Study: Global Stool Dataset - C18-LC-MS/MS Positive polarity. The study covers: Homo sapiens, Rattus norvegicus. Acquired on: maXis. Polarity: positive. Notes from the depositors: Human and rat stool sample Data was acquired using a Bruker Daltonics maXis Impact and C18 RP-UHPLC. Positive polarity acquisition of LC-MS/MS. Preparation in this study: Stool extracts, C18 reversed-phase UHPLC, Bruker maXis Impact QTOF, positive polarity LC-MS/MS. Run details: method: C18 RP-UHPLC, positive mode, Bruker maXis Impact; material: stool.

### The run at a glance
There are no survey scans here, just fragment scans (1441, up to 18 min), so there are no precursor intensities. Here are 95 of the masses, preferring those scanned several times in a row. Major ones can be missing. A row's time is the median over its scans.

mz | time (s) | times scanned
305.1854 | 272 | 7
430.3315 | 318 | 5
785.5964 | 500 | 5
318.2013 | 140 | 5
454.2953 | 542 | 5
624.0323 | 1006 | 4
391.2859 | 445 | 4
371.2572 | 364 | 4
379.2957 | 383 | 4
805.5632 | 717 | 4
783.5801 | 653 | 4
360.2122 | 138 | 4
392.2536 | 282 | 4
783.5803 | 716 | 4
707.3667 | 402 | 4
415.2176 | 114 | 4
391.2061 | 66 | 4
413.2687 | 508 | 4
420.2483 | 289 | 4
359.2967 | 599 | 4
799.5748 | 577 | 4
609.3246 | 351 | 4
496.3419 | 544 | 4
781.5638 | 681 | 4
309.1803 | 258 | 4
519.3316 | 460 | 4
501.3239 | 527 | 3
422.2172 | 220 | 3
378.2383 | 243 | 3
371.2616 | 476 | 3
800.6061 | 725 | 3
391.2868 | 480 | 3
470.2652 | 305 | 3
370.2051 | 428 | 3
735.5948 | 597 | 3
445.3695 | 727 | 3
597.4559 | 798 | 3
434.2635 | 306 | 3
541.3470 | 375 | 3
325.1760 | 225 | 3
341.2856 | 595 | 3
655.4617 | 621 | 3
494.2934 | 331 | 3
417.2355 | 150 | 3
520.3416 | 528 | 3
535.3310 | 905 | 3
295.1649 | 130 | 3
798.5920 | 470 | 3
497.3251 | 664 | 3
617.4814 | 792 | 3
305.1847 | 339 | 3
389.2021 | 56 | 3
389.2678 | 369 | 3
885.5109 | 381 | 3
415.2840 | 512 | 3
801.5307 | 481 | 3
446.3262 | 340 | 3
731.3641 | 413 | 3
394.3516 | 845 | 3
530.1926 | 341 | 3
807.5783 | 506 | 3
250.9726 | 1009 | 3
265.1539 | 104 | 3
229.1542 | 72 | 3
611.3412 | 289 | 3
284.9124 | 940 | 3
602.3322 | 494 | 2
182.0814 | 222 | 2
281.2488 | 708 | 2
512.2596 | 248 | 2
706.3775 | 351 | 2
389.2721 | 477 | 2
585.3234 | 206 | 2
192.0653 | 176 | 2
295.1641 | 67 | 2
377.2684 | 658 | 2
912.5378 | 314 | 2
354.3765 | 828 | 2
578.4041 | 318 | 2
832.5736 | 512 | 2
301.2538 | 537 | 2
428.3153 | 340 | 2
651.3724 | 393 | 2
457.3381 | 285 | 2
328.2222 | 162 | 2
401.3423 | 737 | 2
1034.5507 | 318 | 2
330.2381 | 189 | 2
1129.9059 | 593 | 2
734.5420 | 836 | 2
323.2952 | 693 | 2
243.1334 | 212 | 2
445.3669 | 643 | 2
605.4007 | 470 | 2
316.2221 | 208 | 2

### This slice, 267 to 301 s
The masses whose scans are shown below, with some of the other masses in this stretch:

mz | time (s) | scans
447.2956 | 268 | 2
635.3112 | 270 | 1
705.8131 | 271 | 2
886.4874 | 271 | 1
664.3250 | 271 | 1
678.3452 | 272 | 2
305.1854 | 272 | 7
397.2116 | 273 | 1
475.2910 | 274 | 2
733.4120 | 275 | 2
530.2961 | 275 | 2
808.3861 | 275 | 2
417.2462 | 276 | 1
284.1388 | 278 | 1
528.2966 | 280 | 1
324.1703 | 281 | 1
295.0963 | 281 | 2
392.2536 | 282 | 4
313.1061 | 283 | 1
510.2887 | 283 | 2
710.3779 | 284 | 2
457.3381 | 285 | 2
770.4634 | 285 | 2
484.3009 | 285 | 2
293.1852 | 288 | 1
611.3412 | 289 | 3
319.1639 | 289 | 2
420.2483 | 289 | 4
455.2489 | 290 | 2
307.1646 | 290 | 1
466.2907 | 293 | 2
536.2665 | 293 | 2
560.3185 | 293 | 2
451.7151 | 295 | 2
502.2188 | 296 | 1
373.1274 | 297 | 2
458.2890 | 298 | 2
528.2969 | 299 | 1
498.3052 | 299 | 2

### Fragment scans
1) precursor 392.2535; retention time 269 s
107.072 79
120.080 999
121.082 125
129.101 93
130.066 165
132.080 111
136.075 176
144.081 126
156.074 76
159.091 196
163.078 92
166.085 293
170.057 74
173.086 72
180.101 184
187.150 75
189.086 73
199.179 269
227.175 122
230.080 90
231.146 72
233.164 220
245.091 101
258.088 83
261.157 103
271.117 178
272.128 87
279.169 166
Ion C21H34N3O4+, likely [M+H]+ of C21H33N3O4; structure open. A better scan would help confirm this.
Assigned peaks:
107.072 = C4H11O3+
120.080 = C8H10N+
129.101 = C6H13N2O+
130.066 = C9H8N+
132.080 = C9H10N+
136.075 = C8H10NO+
144.081 = C10H10N+
159.091 = C10H11N2+
166.085 = C9H12NO2+
170.057 = C6H8N3O3+
180.101 = C10H14NO2+
187.150 = C14H19+
189.086 = C7H13N2O4+
199.179 = C11H23N2O+
227.175 = C12H23N2O2+
233.164 = C14H21N2O+
279.169 = C15H23N2O3+

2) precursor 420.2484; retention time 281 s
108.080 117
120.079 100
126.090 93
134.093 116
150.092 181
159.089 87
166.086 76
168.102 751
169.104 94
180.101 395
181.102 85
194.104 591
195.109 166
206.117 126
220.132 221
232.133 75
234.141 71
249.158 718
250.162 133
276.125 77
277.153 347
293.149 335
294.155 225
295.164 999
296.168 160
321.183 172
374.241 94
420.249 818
Tentative composition C22H34N3O5+.
Assigned peaks:
108.080 = C7H10N+
120.079 = C8H10N+
134.093 = C4H12N3O2+
150.092 = C9H12NO+
166.086 = C9H12NO2+
168.102 = C9H14NO2+
180.101 = C10H14NO2+
194.104 = C7H16NO5+
206.117 = C12H16NO2+
232.133 = C14H18NO2+
249.158 = C14H21N2O2+
276.125 = C15H18NO4+
277.153 = C15H21N2O3+
293.149 = C15H21N2O4+
295.164 = C15H23N2O4+
321.183 = C17H25N2O4+
374.241 = C21H32N3O3+
420.249 = C22H34N3O5+ (precursor)

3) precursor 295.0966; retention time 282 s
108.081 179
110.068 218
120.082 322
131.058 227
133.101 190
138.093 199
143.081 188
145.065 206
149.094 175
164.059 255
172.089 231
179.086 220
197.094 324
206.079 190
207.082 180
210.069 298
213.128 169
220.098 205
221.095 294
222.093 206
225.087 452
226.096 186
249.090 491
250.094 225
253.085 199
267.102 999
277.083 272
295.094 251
Losses from the precursor: CO to 267.102, C2H2O to 253.085, CH2O2 to 249.090, C2H2O3 to 221.095. No confident formula. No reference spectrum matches.

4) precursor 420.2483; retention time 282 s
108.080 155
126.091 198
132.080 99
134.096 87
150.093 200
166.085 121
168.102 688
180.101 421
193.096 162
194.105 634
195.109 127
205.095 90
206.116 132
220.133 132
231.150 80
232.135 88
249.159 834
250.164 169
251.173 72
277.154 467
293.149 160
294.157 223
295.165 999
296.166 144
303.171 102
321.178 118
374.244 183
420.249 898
Tentative composition C22H34N3O5+.
Assigned peaks:
108.080 = C7H10N+
126.091 = C7H12NO+
132.080 = C9H10N+
134.096 = C9H12N+
150.093 = C9H12NO+
166.085 = C9H12NO2+
168.102 = C9H14NO2+
180.101 = C10H14NO2+
193.096 = C10H13N2O2+
194.105 = C7H16NO5+
206.116 = C12H16NO2+
220.133 = C13H18NO2+
231.150 = C14H19N2O+
232.135 = C14H18NO2+
249.159 = C14H21N2O2+
277.154 = C15H21N2O3+
293.149 = C15H21N2O4+
295.165 = C15H23N2O4+
303.171 = C17H23N2O3+
321.178 = C17H25N2O4+
374.244 = C21H32N3O3+
420.249 = C22H34N3O5+ (precursor)

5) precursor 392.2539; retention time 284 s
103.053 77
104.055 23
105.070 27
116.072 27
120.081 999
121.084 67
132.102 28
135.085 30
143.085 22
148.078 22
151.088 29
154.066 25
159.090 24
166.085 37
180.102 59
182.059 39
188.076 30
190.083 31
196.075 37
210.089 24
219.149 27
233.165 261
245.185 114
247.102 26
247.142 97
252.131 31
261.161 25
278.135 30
Ion C21H34N3O4+, likely [M+H]+ of C21H33N3O4; structure open.
Assigned peaks:
103.053 = C8H7+
120.081 = C8H10N+
180.102 = C10H14NO2+
233.165 = C14H21N2O+
245.185 = C12H25N2O3+
247.142 = C14H19N2O2+
Possible structures for C21H33N3O4 [M+H]+ (probability):
Phe-Ile-Ile, CCC(C)C(NC(=O)C(NC(=O)C(N)Cc1ccccc1)C(C)CC)C(=O)O: 0.32
Phe-Leu-Ile, CCC(C)C(NC(=O)C(CC(C)C)NC(=O)C(N)Cc1ccccc1)C(=O)O: 0.12
Phe-Leu-Leu, CC(C)CC(NC(=O)C(CC(C)C)NC(=O)C(N)Cc1ccccc1)C(=O)O: 0.09
Phe-Ile-Leu, CCC(C)C(NC(=O)C(N)Cc1ccccc1)C(=O)NC(CC(C)C)C(=O)O: 0.08
Ile-Phe-Leu, CCC(C)C(N)C(=O)NC(Cc1ccccc1)C(=O)NC(CC(C)C)C(=O)O: 0.03
other: 0.36

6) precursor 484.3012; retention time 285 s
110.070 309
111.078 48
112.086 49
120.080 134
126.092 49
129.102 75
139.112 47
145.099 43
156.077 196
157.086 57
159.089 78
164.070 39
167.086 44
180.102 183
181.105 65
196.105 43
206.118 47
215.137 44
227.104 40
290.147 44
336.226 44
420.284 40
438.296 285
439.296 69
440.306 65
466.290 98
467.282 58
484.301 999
Losses from the precursor: H2O to 466.290, CH2O2 to 438.296, CH2O2 + H2O to 420.284. Candidate ion formulas, none certain: C24H42N3O7+, score 0.22. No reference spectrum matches.

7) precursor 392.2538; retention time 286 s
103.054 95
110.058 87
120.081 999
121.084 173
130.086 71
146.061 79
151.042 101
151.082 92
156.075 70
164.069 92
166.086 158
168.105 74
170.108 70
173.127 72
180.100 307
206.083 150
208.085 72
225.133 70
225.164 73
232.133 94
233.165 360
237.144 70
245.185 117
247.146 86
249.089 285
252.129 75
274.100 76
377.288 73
Ion C21H34N3O4+, likely [M+H]+ of C21H33N3O4; structure open. A better scan would help confirm this.
Assigned peaks:
103.054 = C8H7+
120.081 = C8H10N+
130.086 = C6H12NO2+
146.061 = C9H8NO+
156.075 = C6H10N3O2+
166.086 = C9H12NO2+
173.127 = C8H17N2O2+
206.083 = C11H12NO3+
225.164 = C17H21+
232.133 = C14H18NO2+
233.165 = C14H21N2O+
245.185 = C12H25N2O3+
247.146 = C14H19N2O2+
249.089 = C12H13N2O4+
Possible structures for C21H33N3O4 [M+H]+ (probability):
Phe-Ile-Ile, CCC(C)C(NC(=O)C(NC(=O)C(N)Cc1ccccc1)C(C)CC)C(=O)O: 0.19
Phe-Leu-Ile, CCC(C)C(NC(=O)C(CC(C)C)NC(=O)C(N)Cc1ccccc1)C(=O)O: 0.15
Phe-Leu-Leu, CC(C)CC(NC(=O)C(CC(C)C)NC(=O)C(N)Cc1ccccc1)C(=O)O: 0.09
Phe-Ile-Leu, CCC(C)C(NC(=O)C(N)Cc1ccccc1)C(=O)NC(CC(C)C)C(=O)O: 0.04
other: 0.53

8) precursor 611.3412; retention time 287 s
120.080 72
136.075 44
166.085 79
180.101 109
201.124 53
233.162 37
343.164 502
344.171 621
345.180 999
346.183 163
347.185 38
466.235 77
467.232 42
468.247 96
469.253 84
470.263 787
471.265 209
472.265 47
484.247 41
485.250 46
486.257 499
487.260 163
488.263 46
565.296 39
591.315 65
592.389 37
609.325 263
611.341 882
Tentative composition C33H47N4O7+.
Assigned peaks:
120.080 = C8H10N+
201.124 = C9H17N2O3+
344.171 = C16H26NO7+
468.247 = C26H34N3O5+
469.253 = C30H33N2O3+
470.263 = C26H36N3O5+
486.257 = C26H36N3O6+
611.341 = C33H47N4O7+ (precursor)

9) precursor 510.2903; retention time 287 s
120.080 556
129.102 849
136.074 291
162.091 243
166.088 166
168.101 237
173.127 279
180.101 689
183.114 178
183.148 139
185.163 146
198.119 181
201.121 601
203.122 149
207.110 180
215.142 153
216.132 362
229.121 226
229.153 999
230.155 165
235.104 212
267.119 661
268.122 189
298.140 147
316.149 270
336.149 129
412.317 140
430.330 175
Tentative composition C27H44NO6S+. Another ion of the same compound would help confirm this.
Assigned peaks:
120.080 = C8H10N+
162.091 = C10H12NO+
166.088 = C9H12NO2+
168.101 = C9H14NO2+
180.101 = C10H14NO2+
215.142 = C15H19O+
229.121 = C15H17O2+
336.149 = C14H26NO6S+
430.330 = C27H44NO3+

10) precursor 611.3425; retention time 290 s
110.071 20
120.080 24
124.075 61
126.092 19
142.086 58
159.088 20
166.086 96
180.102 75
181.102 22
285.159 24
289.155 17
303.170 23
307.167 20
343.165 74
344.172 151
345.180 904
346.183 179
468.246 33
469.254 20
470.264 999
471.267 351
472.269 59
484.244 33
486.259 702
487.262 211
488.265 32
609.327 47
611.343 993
Tentative composition C33H47N4O7+.
Assigned peaks:
124.075 = C7H10NO+
142.086 = C7H12NO2+
166.086 = C9H12NO2+
180.102 = C10H14NO2+
344.172 = C16H26NO7+
470.264 = C26H36N3O5+
486.259 = C26H36N3O6+
611.343 = C33H47N4O7+ (precursor)

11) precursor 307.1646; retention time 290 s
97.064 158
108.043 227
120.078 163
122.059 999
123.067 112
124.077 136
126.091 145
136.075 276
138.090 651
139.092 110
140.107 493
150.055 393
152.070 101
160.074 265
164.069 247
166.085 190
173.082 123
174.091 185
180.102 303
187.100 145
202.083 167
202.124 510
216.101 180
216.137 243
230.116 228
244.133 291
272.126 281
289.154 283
Ion C16H23N2O4+, likely [M+H]+ of C16H22N2O4; structure open.
Assigned peaks:
97.064 = C6H9O+
108.043 = C6H6NO+
122.059 = C7H8NO+
123.067 = C4H11O4+
124.077 = C7H10NO+
126.091 = C7H12NO+
136.075 = C8H10NO+
138.090 = C8H12NO+
140.107 = C8H14NO+
150.055 = C8H8NO2+
152.070 = C8H10NO2+
160.074 = C10H10NO+
164.069 = C9H10NO2+
173.082 = C8H13O4+
174.091 = C11H12NO+
180.102 = C10H14NO2+
202.124 = C13H16NO+
216.101 = C13H14NO2+
230.116 = C14H16NO2+
244.133 = C15H18NO2+
272.126 = C16H18NO3+
289.154 = C16H21N2O3+

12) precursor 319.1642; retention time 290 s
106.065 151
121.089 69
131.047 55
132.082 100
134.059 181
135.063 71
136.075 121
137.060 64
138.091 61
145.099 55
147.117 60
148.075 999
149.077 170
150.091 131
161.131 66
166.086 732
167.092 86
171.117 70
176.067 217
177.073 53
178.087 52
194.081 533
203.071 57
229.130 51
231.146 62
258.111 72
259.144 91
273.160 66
Ion C17H23N2O4+, likely [M+H]+ of C17H22N2O4; structure open.
Assigned peaks:
106.065 = C7H8N+
131.047 = C4H7N2O3+
132.082 = C9H10N+
134.059 = C8H8NO+
136.075 = C8H10NO+
137.060 = C8H9O2+
138.091 = C8H12NO+
145.099 = C6H13N2O2+
147.117 = C11H15+
148.075 = C9H10NO+
150.091 = C9H12NO+
161.131 = C12H17+
166.086 = C9H12NO2+
171.117 = C13H15+
178.087 = C10H12NO2+
194.081 = C10H12NO3+
203.071 = C12H11O3+
258.111 = C15H16NO3+
259.144 = C15H19N2O2+
273.160 = C16H21N2O2+

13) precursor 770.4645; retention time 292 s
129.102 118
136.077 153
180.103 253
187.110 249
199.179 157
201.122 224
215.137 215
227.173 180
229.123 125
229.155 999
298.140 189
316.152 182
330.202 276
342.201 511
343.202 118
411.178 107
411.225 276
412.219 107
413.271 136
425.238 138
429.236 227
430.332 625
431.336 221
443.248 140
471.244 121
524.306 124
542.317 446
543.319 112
Tentative composition C36H64N7O11+.
Assigned peaks:
129.102 = C6H13N2O+
136.077 = C8H10NO+
180.103 = C10H14NO2+
187.110 = C8H15N2O3+
229.155 = C11H21N2O3+

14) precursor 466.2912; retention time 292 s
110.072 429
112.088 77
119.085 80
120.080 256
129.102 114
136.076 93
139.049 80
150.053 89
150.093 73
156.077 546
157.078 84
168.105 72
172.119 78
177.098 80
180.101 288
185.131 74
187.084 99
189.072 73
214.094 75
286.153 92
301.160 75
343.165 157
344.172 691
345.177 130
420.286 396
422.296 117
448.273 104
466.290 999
Losses from the precursor: CH2O2 to 420.286. No confident formula. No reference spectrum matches.

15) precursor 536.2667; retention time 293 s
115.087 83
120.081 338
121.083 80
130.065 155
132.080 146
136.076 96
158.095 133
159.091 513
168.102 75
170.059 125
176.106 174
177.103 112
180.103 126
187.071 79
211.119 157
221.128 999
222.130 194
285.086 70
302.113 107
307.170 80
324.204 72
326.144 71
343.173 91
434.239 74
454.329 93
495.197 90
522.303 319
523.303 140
Fragments with one fitting formula: 115.087 C5H11N2O+. No confident formula. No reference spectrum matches.

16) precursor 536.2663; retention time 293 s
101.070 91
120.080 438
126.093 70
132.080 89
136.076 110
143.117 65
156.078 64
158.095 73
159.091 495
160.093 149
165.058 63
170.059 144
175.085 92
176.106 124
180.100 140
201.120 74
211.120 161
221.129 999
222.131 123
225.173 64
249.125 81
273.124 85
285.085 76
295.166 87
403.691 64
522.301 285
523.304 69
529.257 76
Fragments with one fitting formula: 126.093 C7H12NO+, 101.070 C4H9N2O+. No confident formula. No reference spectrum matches.

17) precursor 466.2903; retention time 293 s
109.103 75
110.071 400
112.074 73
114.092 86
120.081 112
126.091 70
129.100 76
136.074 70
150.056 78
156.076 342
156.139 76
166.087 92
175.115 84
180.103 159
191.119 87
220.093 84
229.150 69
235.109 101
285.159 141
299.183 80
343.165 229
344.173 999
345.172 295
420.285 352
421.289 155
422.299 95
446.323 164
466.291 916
Losses from the precursor: CH2O2 to 420.285. Fragments with one fitting formula: 109.103 C8H13+. No confident formula. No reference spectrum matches.

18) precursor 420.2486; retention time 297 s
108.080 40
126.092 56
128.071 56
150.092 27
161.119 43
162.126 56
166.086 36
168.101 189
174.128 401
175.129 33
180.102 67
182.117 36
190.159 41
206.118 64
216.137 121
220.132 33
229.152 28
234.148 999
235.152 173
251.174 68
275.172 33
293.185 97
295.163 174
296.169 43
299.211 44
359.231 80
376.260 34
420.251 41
Tentative composition C22H34N3O5+.
Assigned peaks:
126.092 = C7H12NO+
128.071 = C6H10NO2+
161.119 = C8H17O3+
162.126 = C11H16N+
168.101 = C9H14NO2+
174.128 = C12H16N+
180.102 = C10H14NO2+
190.159 = C13H20N+
206.118 = C12H16NO2+
216.137 = C14H18NO+
251.174 = C14H23N2O2+
293.185 = C16H25N2O3+
295.163 = C15H23N2O4+
299.211 = C19H27N2O+
359.231 = C21H31N2O3+
420.251 = C22H34N3O5+ (precursor)

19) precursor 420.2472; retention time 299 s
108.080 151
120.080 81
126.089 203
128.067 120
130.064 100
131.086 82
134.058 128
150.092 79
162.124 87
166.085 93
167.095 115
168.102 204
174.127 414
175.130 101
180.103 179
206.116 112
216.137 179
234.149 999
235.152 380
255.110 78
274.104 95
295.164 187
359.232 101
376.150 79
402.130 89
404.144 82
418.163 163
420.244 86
Tentative composition C22H34N3O5+. A better scan would help confirm this.
Assigned peaks:
108.080 = C7H10N+
120.080 = C8H10N+
130.064 = C9H8N+
131.086 = C10H11+
150.092 = C9H12NO+
162.124 = C6H16N3O2+
166.085 = C9H12NO2+
168.102 = C9H14NO2+
174.127 = C12H16N+
180.103 = C10H14NO2+
234.149 = C14H20NO2+
295.164 = C15H23N2O4+
359.232 = C21H31N2O3+

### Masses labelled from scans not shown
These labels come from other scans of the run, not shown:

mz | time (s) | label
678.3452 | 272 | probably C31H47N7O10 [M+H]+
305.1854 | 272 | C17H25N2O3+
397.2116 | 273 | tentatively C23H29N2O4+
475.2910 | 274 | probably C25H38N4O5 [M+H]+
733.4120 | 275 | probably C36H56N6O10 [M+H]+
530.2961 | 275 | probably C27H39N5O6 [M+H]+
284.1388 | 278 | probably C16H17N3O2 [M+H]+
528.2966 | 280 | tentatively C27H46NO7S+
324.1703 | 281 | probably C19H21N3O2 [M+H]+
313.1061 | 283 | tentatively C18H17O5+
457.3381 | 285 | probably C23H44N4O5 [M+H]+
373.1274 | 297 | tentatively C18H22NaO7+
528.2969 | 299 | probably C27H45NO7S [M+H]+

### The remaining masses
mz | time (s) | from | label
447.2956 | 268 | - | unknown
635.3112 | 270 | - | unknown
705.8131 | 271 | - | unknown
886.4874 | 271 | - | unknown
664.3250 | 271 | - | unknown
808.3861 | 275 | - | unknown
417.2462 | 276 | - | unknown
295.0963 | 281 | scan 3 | unknown
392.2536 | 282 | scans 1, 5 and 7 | probably C21H33N3O4 [M+H]+
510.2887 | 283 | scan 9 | tentatively C27H44NO6S+
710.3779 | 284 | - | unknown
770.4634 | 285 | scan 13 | tentatively C36H64N7O11+
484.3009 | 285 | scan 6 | unknown
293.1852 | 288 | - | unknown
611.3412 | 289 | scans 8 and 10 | tentatively C33H47N4O7+
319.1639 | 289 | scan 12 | probably C17H22N2O4 [M+H]+
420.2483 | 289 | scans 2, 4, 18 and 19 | tentatively C22H34N3O5+
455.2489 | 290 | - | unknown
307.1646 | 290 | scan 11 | probably C16H22N2O4 [M+H]+
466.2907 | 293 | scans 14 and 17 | unknown
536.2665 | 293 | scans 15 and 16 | unknown
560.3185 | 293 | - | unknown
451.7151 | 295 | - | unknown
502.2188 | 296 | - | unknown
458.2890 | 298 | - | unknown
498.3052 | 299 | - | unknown